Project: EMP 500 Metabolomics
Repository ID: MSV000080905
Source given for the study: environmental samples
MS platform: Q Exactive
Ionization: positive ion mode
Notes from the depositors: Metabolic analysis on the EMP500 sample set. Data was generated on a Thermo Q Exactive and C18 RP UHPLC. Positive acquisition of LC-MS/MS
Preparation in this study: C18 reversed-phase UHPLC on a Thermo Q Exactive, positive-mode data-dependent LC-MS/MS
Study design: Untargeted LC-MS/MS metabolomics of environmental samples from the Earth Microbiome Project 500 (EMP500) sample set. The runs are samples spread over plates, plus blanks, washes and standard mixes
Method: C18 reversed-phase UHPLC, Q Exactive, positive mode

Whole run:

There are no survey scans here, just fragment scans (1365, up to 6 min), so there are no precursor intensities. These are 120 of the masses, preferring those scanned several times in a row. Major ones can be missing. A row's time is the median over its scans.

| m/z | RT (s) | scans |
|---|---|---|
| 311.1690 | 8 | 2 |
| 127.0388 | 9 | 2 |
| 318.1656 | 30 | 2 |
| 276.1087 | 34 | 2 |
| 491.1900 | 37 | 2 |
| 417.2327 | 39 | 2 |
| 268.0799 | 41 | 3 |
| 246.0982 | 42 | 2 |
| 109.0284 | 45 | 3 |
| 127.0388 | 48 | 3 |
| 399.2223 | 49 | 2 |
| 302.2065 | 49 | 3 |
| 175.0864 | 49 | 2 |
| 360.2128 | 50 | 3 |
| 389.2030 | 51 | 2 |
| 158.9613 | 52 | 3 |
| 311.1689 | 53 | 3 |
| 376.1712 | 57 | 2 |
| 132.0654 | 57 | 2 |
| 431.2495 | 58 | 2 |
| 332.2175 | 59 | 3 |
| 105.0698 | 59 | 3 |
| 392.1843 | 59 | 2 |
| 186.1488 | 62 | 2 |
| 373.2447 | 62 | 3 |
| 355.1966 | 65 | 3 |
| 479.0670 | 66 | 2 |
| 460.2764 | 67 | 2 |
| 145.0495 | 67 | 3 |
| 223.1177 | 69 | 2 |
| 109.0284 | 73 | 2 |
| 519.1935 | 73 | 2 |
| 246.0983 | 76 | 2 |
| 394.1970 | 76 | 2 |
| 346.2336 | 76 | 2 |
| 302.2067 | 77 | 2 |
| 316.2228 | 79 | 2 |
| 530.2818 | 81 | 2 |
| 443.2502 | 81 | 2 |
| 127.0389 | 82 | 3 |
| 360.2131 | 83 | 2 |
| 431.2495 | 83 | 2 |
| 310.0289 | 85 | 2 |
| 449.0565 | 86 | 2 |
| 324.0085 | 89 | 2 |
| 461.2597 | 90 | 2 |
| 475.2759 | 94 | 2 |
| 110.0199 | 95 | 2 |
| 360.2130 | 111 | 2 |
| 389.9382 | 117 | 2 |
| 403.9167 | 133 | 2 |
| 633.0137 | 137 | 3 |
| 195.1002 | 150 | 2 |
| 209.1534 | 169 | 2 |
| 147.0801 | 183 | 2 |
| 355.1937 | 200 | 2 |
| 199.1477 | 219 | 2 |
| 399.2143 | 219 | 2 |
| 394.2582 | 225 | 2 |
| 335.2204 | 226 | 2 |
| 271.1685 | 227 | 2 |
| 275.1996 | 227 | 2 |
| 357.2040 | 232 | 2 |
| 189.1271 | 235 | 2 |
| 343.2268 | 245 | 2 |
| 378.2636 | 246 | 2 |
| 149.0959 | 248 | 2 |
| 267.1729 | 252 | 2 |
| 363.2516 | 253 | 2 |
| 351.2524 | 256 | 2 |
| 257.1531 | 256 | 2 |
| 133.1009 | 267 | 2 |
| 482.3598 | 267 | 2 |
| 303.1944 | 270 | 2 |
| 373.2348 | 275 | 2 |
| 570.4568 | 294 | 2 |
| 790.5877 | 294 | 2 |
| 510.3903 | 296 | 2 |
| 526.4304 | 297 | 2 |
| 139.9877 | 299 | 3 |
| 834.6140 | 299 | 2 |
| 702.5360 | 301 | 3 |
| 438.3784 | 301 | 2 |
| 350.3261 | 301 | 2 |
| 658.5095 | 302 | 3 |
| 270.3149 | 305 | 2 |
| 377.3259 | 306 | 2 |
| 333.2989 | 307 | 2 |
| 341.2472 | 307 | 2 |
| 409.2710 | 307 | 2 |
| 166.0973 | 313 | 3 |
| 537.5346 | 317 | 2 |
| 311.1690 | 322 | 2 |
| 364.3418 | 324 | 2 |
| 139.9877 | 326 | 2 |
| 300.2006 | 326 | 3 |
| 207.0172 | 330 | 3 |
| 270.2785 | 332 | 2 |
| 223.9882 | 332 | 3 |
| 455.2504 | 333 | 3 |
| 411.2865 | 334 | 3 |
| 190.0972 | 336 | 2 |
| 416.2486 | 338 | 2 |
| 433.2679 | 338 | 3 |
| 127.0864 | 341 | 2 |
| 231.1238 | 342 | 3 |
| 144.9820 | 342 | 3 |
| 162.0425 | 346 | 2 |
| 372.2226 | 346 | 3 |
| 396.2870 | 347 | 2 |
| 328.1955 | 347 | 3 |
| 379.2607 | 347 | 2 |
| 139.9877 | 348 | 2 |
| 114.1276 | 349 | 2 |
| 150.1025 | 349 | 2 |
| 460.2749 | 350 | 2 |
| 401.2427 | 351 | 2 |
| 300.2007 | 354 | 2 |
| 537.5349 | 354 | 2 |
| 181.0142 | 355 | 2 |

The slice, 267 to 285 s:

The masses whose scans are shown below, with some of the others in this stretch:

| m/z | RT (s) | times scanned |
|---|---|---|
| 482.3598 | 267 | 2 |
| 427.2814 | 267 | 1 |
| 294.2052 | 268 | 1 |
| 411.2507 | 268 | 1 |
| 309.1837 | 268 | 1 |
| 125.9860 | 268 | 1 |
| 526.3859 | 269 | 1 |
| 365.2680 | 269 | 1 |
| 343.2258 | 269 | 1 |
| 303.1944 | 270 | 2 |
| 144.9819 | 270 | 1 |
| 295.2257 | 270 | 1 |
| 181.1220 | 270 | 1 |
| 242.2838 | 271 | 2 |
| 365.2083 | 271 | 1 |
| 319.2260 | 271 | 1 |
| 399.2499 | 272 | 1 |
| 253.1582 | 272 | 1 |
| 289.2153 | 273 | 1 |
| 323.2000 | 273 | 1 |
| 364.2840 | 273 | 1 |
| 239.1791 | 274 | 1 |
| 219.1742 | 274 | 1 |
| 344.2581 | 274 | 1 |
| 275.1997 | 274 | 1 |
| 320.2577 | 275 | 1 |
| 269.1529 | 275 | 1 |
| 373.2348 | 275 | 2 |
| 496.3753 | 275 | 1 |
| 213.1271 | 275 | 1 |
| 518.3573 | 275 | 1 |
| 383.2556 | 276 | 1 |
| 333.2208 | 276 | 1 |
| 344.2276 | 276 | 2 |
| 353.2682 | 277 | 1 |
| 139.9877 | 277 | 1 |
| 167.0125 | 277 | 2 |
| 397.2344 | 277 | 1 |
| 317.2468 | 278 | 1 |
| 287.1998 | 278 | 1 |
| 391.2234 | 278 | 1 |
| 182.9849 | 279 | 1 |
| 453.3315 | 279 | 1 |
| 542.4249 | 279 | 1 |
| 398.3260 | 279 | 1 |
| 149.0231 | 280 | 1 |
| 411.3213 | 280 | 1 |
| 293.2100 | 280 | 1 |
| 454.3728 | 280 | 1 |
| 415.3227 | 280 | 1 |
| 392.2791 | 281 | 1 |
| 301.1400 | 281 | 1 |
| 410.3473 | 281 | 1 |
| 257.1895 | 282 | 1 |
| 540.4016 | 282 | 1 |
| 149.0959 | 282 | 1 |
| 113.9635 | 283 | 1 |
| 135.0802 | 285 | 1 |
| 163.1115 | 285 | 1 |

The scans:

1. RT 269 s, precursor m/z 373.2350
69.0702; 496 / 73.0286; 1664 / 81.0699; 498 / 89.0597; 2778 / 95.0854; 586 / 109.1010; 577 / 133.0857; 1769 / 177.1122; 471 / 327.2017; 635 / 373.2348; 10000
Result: Ion formula probably C21H34NaO4+. Another ion of the same compound would help confirm this.
Assigned peaks: 69.0702 C5H9+; 73.0286 C3H5O2+; 81.0699 C6H9+; 95.0854 C7H11+; 109.1010 C8H13+; 373.2348 C21H34NaO4+ (precursor)

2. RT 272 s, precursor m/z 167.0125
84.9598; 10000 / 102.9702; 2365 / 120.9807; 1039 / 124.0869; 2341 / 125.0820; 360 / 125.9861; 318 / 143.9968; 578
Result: Reads as calcium adduct ion (CaC5H7N2O2+).

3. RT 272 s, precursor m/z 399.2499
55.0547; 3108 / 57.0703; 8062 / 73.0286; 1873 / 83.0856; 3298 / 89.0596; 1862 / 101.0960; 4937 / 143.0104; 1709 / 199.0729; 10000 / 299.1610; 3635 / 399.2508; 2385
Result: Best structure, with high confidence: Tri(butoxyethyl)phosphate, CCCCOCCOP(=O)(OCCOCCCC)OCCOCCCC (C18H39O7P, [M+H]+).
Assigned peaks: 55.0547 C4H7+; 57.0703 C4H9+; 73.0286 C3H5O2+; 83.0856 C6H11+; 89.0596 C4H9O2+; 101.0960 C6H13O+; 143.0104 C2H8O5P+; 199.0729 C6H16O5P+; 299.1610 C12H28O6P+; 399.2508 C18H40O7P+ (precursor)
Structure candidates for C18H39O7P [M+H]+, most likely first: Tri(butoxyethyl)phosphate, CCCCOCCOP(=O)(OCCOCCCC)OCCOCCCC, p=96%; other, p=4%

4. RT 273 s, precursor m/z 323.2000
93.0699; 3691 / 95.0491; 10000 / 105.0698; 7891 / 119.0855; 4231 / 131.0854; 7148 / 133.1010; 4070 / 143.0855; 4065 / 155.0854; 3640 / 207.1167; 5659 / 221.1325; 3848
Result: Ion formula C22H27O2+; adduct and structure open.
Assigned peaks: 93.0699 C7H9+; 95.0491 C6H7O+; 105.0698 C8H9+; 119.0855 C9H11+; 131.0854 C10H11+; 133.1010 C10H13+; 143.0855 C11H11+; 155.0854 C12H11+; 207.1167 C16H15+; 221.1325 C17H17+

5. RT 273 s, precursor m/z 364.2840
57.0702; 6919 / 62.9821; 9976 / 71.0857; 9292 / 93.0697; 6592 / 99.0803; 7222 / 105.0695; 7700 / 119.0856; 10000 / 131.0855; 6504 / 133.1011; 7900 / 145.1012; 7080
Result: Tentatively the lipid FA 20:5;O ethyl ester (C22H34O3, [M+NH4]+).
Assigned peaks: 57.0702 C4H9+; 71.0857 C5H11+; 93.0697 C7H9+; 99.0803 C6H11O+; 105.0695 C8H9+; 119.0856 C9H11+; 131.0855 C10H11+; 133.1011 C10H13+; 145.1012 C11H13+

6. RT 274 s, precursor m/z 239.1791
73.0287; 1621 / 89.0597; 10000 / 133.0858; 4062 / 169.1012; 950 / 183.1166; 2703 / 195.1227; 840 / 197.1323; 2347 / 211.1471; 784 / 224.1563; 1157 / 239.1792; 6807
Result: Ion formula probably C18H23+. This spectrum alone may not be enough to confirm it. Much of the strong signal is not assigned to this ion.

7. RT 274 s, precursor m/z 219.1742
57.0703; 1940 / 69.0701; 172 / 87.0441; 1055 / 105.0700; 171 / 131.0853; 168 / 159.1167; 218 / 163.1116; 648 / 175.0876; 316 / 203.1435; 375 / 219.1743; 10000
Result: Ion C15H23O+, likely [M+H]+ of C15H22O; structure open.
Assigned peaks: 57.0703 C4H9+; 69.0701 C5H9+; 105.0700 C8H9+; 131.0853 C10H11+; 159.1167 C12H15+; 163.1116 C11H15O+; 203.1435 C14H19O+; 219.1743 C15H23O+ (precursor)
Structure candidates, most likely first: 3,5-Di-tert-butylbenzaldehyde, CC(C)(C)c1cc(C=O)cc(C(C)(C)C)c1 as [M+H]+, p=35%; 3,5-Di-tert-butyl-4-hydroxybenzyl alcohol, CC(C)(C)c1cc(CO)cc(C(C)(C)C)c1O as [M+H-H2O]+, p=8%; other, p=57%

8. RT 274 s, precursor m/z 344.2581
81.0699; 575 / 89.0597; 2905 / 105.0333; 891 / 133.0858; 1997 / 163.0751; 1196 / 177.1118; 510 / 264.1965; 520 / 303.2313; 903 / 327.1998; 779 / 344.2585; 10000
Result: Ion formula probably C22H34NO2+.
Assigned peaks: 81.0699 C6H9+; 105.0333 C7H5O+; 163.0751 C10H11O2+; 264.1965 C16H26NO2+; 303.2313 C20H31O2+; 344.2585 C22H34NO2+ (precursor)

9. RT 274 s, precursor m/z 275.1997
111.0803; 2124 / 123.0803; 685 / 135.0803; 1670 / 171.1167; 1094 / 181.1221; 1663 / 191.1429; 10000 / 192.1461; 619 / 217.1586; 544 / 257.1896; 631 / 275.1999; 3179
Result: Ion formula C18H27O2+; adduct and structure open.
Assigned peaks: 111.0803 C7H11O+; 123.0803 C8H11O+; 135.0803 C9H11O+; 171.1167 C13H15+; 181.1221 C11H17O2+; 191.1429 C13H19O+; 217.1586 C15H21O+; 257.1896 C18H25O+; 275.1999 C18H27O2+ (precursor)

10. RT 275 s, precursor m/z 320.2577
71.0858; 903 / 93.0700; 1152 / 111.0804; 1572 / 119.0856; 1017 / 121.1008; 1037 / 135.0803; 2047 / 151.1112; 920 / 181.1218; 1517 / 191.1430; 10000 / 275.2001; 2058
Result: Ion formula C20H34NO2+; adduct and structure open.
Assigned peaks: 71.0858 C5H11+; 93.0700 C7H9+; 111.0804 C7H11O+; 119.0856 C9H11+; 121.1008 C9H13+; 135.0803 C9H11O+; 151.1112 C10H15O+; 181.1218 C11H17O2+; 191.1430 C13H19O+; 275.2001 C18H27O2+

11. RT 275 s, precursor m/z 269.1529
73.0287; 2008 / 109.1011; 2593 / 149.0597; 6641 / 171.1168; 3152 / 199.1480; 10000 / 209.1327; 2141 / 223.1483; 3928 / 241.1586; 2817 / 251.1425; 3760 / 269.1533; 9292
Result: Ion formula C18H21O2+; adduct and structure open.
Assigned peaks: 73.0287 C3H5O2+; 109.1011 C8H13+; 149.0597 C9H9O2+; 171.1168 C13H15+; 199.1480 C15H19+; 209.1327 C16H17+; 223.1483 C17H19+; 241.1586 C17H21O+; 251.1425 C18H19O+; 269.1533 C18H21O2+ (precursor)

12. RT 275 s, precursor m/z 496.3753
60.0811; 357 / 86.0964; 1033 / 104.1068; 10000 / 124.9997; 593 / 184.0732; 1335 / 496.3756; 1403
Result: Likely the lipid LPC O-17:0 (C25H54NO6P, [M+H]+).
Assigned peaks: 86.0964 C5H12N+; 104.1068 C5H14NO+; 124.9997 C2H6O4P+; 184.0732 C5H15NO4P+; 496.3756 C25H55NO6P+ (precursor)

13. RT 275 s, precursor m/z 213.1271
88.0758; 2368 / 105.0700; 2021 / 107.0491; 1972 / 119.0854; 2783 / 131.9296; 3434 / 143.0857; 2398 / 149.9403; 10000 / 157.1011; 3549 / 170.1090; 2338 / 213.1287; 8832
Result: Ion formula C15H17O+; adduct and structure open.
Assigned peaks: 105.0700 C8H9+; 107.0491 C7H7O+; 119.0854 C9H11+; 143.0857 C11H11+; 157.1011 C12H13+; 170.1090 C13H14+•; 213.1287 C15H17O+ (precursor)
Structure candidates for C15H18O2 [M+H-H2O]+, most likely first: Dehydrocostus lactone, C=C1C(=O)OC2C1CCC(=C)C1CCC(=C)C12, p=16%; Lindenenol, C=C1C2CC2C2(C)Cc3occ(C)c3C(O)C12, p=10%; other, p=74%

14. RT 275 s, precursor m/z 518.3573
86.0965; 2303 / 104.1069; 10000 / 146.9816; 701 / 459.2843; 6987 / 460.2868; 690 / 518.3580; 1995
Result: Elutes with scan 12, and together they fit one molecule, C25H54NO6P, as [M+H]+ there and [M+Na]+ here. Likely the lipid LPC O-17:0 (C25H54NO6P, [M+Na]+).
Assigned peaks: 86.0965 C5H12N+; 104.1069 C5H14NO+; 146.9816 C2H5NaO4P+; 459.2843 C22H45NaO6P+; 518.3580 C25H54NNaO6P+ (precursor)

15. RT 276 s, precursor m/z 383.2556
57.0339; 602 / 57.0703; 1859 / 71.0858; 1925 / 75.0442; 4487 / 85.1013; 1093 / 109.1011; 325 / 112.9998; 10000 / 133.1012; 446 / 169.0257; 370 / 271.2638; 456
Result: Small ions: 85.1013 C6H13+, 75.0442 C3H7O2+, 71.0858 C5H11+, 57.0703 C4H9+, 57.0339 C3H5O+. Candidate ion formulas, none certain: C18H40O6P+, score 0.13.

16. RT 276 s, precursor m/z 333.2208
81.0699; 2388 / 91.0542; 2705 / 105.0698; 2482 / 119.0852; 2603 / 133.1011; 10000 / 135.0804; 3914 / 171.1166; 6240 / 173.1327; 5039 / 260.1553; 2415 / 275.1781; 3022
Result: Candidate ion formulas, none certain: C24H29O+, score 0.88. Assuming C24H29O+: fragment formulas: 275.1781 C21H23+, 173.1327 C13H17+, 171.1166 C13H15+, 135.0804 C9H11O+, 133.1011 C10H13+, 119.0852 C9H11+, 105.0698 C8H9+, 91.0542 C7H7+, 81.0699 C6H9+.

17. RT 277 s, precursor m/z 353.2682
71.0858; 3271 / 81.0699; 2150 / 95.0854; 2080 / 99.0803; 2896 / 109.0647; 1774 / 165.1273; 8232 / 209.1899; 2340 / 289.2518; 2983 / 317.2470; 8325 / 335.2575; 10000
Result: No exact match. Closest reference: FA 18:2;O ([M+H]+ 297.2424), shifted by +56.0262 (+C3H4O). So [M+H]+ of C21H36O4. The scaffold is a hypothesis.
Assigned peaks: 71.0858 C5H11+; 81.0699 C6H9+; 95.0854 C7H11+; 99.0803 C6H11O+; 165.1273 C11H17O+; 289.2518 C20H33O+; 317.2470 C21H33O2+; 335.2575 C21H35O3+

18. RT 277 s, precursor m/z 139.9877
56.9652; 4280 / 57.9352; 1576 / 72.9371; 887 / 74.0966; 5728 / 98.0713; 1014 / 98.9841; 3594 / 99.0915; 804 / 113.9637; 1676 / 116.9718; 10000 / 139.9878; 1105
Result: Reads as inorganic or metal-containing ion.

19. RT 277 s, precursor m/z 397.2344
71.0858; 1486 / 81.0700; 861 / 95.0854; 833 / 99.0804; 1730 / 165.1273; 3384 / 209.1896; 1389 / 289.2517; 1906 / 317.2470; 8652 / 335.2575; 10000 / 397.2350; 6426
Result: Comes out with scan 17, and together they fit one molecule, C21H36O4, as [M+H]+ there and [M+2Na-H]+ here. Going by this scan only: Ion formula probably C25H33O4+. This scan alone may not settle the call.

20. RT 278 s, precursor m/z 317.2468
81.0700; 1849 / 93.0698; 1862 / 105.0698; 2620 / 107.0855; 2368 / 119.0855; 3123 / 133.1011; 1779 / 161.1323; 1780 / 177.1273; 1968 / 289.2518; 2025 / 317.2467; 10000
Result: Comes out with scan 17, and the two masses fit one molecule, C21H36O4, as [M+H]+ there and [M+H-2H2O]+ here. So this ion is probably C21H33O2+.
Assigned peaks: 81.0700 C6H9+; 93.0698 C7H9+; 105.0698 C8H9+; 107.0855 C8H11+; 119.0855 C9H11+; 133.1011 C10H13+; 161.1323 C12H17+; 177.1273 C12H17O+; 289.2518 C20H33O+; 317.2467 C21H33O2+ (precursor)

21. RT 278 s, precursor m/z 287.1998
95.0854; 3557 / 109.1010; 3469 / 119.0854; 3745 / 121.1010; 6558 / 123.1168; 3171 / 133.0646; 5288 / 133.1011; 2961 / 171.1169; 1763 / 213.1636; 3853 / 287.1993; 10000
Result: Ion formula C19H27O2+; adduct and structure open.
Assigned peaks: 95.0854 C7H11+; 109.1010 C8H13+; 119.0854 C9H11+; 121.1010 C9H13+; 123.1168 C9H15+; 133.0646 C9H9O+; 133.1011 C10H13+; 171.1169 C13H15+; 213.1636 C16H21+; 287.1993 C19H27O2+ (precursor)

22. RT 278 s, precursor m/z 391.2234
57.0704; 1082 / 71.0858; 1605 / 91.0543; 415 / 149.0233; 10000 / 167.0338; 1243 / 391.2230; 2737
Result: Appears at about the same time as scan 17, and together they fit one molecule, C21H36O4, as [M+H]+ there and [M+K]+ here. The ion is then C21H36KO4+.

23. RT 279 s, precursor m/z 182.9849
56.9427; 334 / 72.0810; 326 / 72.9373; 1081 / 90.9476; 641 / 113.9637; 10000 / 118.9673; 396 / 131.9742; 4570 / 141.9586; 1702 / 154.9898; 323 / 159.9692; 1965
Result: Reads as inorganic or metal-containing ion.

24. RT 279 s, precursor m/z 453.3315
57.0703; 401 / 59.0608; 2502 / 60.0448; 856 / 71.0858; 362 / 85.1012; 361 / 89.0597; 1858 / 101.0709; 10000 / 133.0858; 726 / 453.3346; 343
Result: Ion formula probably C25H45N2O5+.
Assigned peaks: 57.0703 C4H9+; 59.0608 C2H7N2+; 60.0448 C2H6NO+; 101.0709 C4H9N2O+; 453.3346 C25H45N2O5+ (precursor)

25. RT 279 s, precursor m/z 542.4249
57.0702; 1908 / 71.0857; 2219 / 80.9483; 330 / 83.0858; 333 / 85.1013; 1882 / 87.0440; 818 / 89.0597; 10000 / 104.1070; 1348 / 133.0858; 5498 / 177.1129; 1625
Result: [M+NH4]+ of C27H56O9; a weak lead is CCCCCCCCCCCOCCOCCOCCOCCOCCOCCOCCOCCO or something close to it.
Assigned peaks: 57.0702 C4H9+; 71.0857 C5H11+; 85.1013 C6H13+; 87.0440 C4H7O2+; 89.0597 C4H9O2+; 133.0858 C6H13O3+; 177.1129 C8H17O4+

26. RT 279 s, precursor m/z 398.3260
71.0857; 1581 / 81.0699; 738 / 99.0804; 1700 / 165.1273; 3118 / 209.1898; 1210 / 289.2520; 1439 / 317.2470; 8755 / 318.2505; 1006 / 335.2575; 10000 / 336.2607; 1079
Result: Ion C23H44NO4+, likely [M+NH4]+ of C23H40O4; structure open.
Assigned peaks: 71.0857 C5H11+; 81.0699 C6H9+; 99.0804 C6H11O+; 165.1273 C11H17O+; 209.1898 C14H25O+; 289.2520 C20H33O+; 317.2470 C21H33O2+; 335.2575 C21H35O3+

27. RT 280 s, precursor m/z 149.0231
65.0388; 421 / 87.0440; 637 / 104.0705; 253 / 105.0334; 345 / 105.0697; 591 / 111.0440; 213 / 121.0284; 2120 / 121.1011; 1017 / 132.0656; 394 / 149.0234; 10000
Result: Ion formula C8H5O3+; adduct and structure open.

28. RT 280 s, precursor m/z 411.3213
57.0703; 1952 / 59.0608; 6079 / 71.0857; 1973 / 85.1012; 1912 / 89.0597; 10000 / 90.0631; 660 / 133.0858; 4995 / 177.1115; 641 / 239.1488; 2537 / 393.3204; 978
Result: Small ions: 89.0597 C4H9O2+, 85.1012 C6H13+, 71.0857 C5H11+, 59.0608 C2H7N2+, 57.0703 C4H9+. Possible markers: 89.0597 (polyethylene glycol unit).

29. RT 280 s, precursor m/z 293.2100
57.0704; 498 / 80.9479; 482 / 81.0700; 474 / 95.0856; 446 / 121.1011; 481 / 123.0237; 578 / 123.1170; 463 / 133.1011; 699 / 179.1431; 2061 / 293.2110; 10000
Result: Ion formula C18H29O3+; adduct and structure open.
Assigned peaks: 57.0704 C4H9+; 81.0700 C6H9+; 95.0856 C7H11+; 121.1011 C9H13+; 123.1170 C9H15+; 133.1011 C10H13+; 179.1431 C12H19O+; 293.2110 C18H29O3+ (precursor)

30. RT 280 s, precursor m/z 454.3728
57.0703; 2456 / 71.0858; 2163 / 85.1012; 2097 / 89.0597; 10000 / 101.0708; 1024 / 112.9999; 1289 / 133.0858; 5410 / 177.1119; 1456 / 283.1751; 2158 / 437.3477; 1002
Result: [M+NH4]+ of C23H48O7; a weak lead is CCCCCCCCCCCOCCOCCOCCOCCOCCOCCO or something close to it.
Assigned peaks: 57.0703 C4H9+; 71.0858 C5H11+; 85.1012 C6H13+; 89.0597 C4H9O2+; 133.0858 C6H13O3+; 177.1119 C8H17O4+; 283.1751 C12H27O7+; 437.3477 C23H49O7+

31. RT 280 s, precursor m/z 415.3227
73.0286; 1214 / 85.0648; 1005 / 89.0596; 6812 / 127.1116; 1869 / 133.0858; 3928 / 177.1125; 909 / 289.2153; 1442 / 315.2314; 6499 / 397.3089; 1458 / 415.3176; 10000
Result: Small ions: 89.0596 C4H9O2+, 73.0286 C3H5O2+. Possible markers: 89.0596 (polyethylene glycol unit).

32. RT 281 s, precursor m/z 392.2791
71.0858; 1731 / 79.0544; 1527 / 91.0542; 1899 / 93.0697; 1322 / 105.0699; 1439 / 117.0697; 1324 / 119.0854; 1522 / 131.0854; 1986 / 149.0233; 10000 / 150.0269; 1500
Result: Ion formula C23H38NO4+; adduct and structure open.
Assigned peaks: 71.0858 C5H11+; 79.0544 C6H7+; 91.0542 C7H7+; 93.0697 C7H9+; 105.0699 C8H9+; 117.0697 C9H9+; 119.0854 C9H11+; 131.0854 C10H11+; 149.0233 C8H5O3+

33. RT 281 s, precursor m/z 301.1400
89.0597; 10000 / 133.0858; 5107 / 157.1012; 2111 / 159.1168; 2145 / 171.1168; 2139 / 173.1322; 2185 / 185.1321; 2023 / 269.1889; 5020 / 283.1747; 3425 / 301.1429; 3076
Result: Ion formula probably C16H22NaO4+.
Assigned peaks: 157.1012 C12H13+; 159.1168 C12H15+; 171.1168 C13H15+; 173.1322 C13H17+; 185.1321 C14H17+; 301.1429 C16H22NaO4+ (precursor)

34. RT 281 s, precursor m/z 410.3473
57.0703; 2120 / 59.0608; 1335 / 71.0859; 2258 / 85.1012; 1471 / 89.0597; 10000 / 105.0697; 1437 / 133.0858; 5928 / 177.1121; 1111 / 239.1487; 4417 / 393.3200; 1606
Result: [M+NH4]+ of C21H44O6; a weak lead is 2-[2-[2-[2-(2-undecoxyethoxy)ethoxy]ethoxy]ethoxy]ethanol, CCCCCCCCCCCOCCOCCOCCOCCOCCO or something close to it. Class: Organooxygen compounds.
Assigned peaks: 57.0703 C4H9+; 71.0859 C5H11+; 85.1012 C6H13+; 105.0697 C8H9+; 239.1487 C10H23O6+; 393.3200 C21H45O6+

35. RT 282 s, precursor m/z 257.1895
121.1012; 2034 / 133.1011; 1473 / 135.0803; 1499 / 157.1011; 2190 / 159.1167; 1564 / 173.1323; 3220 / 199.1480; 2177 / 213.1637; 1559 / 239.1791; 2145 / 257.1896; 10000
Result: Ion formula C18H25O+; adduct and structure open. Class: Prenol lipids.
Assigned peaks: 121.1012 C9H13+; 133.1011 C10H13+; 135.0803 C9H11O+; 157.1011 C12H13+; 159.1167 C12H15+; 173.1323 C13H17+; 199.1480 C15H19+; 213.1637 C16H21+; 239.1791 C18H23+; 257.1896 C18H25O+ (precursor)

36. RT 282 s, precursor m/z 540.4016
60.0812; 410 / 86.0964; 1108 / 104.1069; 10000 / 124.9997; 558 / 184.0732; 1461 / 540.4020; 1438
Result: Ion formula C27H59NO7P+; adduct and structure open.
Assigned peaks: 60.0812 C3H10N+; 86.0964 C5H12N+; 104.1069 C5H14NO+; 124.9997 C2H6O4P+; 184.0732 C5H15NO4P+; 540.4020 C27H59NO7P+ (precursor)

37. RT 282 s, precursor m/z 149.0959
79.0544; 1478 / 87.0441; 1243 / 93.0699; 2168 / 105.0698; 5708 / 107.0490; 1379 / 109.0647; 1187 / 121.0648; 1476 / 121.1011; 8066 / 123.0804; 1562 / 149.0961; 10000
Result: Ion formula C10H13O+; adduct and structure open.
Assigned peaks: 79.0544 C6H7+; 93.0699 C7H9+; 105.0698 C8H9+; 107.0490 C7H7O+; 109.0647 C7H9O+; 121.0648 C8H9O+; 121.1011 C9H13+; 123.0804 C8H11O+; 149.0961 C10H13O+ (precursor)

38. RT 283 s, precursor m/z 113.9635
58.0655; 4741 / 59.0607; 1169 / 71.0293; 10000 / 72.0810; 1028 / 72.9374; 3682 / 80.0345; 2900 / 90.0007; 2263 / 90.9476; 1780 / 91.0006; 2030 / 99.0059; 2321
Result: Unassigned.

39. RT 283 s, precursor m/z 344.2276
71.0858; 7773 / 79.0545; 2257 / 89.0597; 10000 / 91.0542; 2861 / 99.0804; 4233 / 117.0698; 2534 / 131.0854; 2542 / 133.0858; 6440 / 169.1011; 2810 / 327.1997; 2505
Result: Tentatively heptaethylene glycol, OCCOCCOCCOCCOCCOCCOCCO (C14H30O8, [M+NH4]+).
Assigned peaks: 71.0858 C5H11+; 79.0545 C6H7+; 89.0597 C4H9O2+; 91.0542 C7H7+; 99.0804 C6H11O+; 117.0698 C9H9+; 131.0854 C10H11+; 133.0858 C6H13O3+; 169.1011 C13H13+; 327.1997 C14H31O8+
Structure candidates for C14H30O8 [M+NH4]+, most likely first: heptaethylene glycol, OCCOCCOCCOCCOCCOCCOCCO, p=61%; 2-(1,1,12-trihydroperoxydodecoxy)ethanol, OCCOC(CCCCCCCCCCCOO)(OO)OO, p=4%; other, p=35%

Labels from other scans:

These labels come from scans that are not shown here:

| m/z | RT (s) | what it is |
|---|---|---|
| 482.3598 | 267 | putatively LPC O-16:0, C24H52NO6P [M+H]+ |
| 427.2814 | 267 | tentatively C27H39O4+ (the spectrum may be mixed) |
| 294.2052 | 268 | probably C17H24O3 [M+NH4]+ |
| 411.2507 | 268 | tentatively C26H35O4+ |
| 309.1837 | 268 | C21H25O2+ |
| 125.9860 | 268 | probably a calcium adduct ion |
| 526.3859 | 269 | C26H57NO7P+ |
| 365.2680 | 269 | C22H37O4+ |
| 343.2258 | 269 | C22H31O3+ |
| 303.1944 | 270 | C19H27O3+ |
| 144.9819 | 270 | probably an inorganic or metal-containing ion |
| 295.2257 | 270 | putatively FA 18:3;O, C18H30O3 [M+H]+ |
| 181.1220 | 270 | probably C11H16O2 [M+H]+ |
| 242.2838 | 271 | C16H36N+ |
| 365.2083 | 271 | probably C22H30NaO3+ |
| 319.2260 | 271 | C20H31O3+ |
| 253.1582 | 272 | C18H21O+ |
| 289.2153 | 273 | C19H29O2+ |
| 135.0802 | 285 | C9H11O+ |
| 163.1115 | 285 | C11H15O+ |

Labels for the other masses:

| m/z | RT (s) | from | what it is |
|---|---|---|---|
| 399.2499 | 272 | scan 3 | Tri(butoxyethyl)phosphate, C18H39O7P [M+H]+, usually a lab contaminant |
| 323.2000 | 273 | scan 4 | C22H27O2+ |
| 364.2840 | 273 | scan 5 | tentatively FA 20:5;O ethyl ester, C22H34O3 [M+NH4]+ |
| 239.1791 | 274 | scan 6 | tentatively C18H23+ (the spectrum may be mixed) |
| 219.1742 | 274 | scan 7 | probably C15H22O [M+H]+ |
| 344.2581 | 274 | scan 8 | tentatively C22H34NO2+ |
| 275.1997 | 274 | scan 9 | C18H27O2+ |
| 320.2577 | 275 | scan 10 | C20H34NO2+ |
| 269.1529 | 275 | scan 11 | C18H21O2+ |
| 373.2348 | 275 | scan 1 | tentatively C21H34NaO4+ |
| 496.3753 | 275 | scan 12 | likely LPC O-17:0, C25H54NO6P [M+H]+ |
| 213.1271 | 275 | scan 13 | C15H17O+ |
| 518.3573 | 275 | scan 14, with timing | probably [M+Na]+ of the molecule that gives 496.3753 (likely LPC O-17:0) |
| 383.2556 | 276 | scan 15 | not assigned |
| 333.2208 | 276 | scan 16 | not assigned |
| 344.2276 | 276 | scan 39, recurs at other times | tentatively heptaethylene glycol, C14H30O8 [M+NH4]+, usually a lab contaminant (perhaps background, or a peak's tail) |
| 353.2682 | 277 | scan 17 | probably C21H36O4 [M+H]+ |
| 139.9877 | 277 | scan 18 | probably an inorganic or metal-containing ion |
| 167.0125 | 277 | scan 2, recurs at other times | probably a calcium adduct ion (perhaps background, or a peak's tail) |
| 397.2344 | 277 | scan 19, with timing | tentatively C25H33O4+, though it may just be [M+2Na-H]+ of the molecule that gives 353.2682 (C21H36O4) |
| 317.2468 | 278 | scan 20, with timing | probably [M+H-2H2O]+ of the molecule that gives 353.2682 (C21H36O4) |
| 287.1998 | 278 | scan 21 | C19H27O2+ |
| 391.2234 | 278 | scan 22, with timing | probably [M+K]+ of the molecule that gives 353.2682 (C21H36O4) |
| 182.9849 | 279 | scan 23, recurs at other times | probably an inorganic or metal-containing ion (perhaps background, or a peak's tail) |
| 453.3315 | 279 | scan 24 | tentatively C25H45N2O5+ |
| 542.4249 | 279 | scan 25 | tentatively CCCCCCCCCCCOCCOCCOCCOCCOCCOCCOCCOCCO or an isomer, C27H56O9 [M+NH4]+, usually a lab contaminant |
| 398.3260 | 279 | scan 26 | probably C23H40O4 [M+NH4]+ |
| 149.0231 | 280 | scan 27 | probably C8H5O3+ |
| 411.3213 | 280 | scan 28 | not assigned |
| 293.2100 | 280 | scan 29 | C18H29O3+ |
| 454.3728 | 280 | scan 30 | tentatively CCCCCCCCCCCOCCOCCOCCOCCOCCOCCO or an isomer, C23H48O7 [M+NH4]+, usually a lab contaminant |
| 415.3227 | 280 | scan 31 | not assigned |
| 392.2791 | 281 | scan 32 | C23H38NO4+ |
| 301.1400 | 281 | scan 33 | tentatively C16H22NaO4+ |
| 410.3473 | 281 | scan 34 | tentatively 2-[2-[2-[2-(2-undecoxyethoxy)ethoxy]ethoxy]ethoxy]ethanol or an isomer, C21H44O6 [M+NH4]+, usually a lab contaminant |
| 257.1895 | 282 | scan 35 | C18H25O+ |
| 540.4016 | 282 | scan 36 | C27H59NO7P+ |
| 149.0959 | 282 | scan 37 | C10H13O+ |
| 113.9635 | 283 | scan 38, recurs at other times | not assigned (perhaps background, or a peak's tail) |

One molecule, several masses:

- At 275 s, 2 masses probably come from one molecule, likely LPC O-17:0 (C25H54NO6P): 496.3753 [M+H]+ and 518.3573 [M+Na]+.
- At 277 s, 3 masses probably come from one molecule, C21H36O4: 353.2682 [M+H]+, 391.2234 [M+K]+ and 317.2468 [M+H-2H2O]+.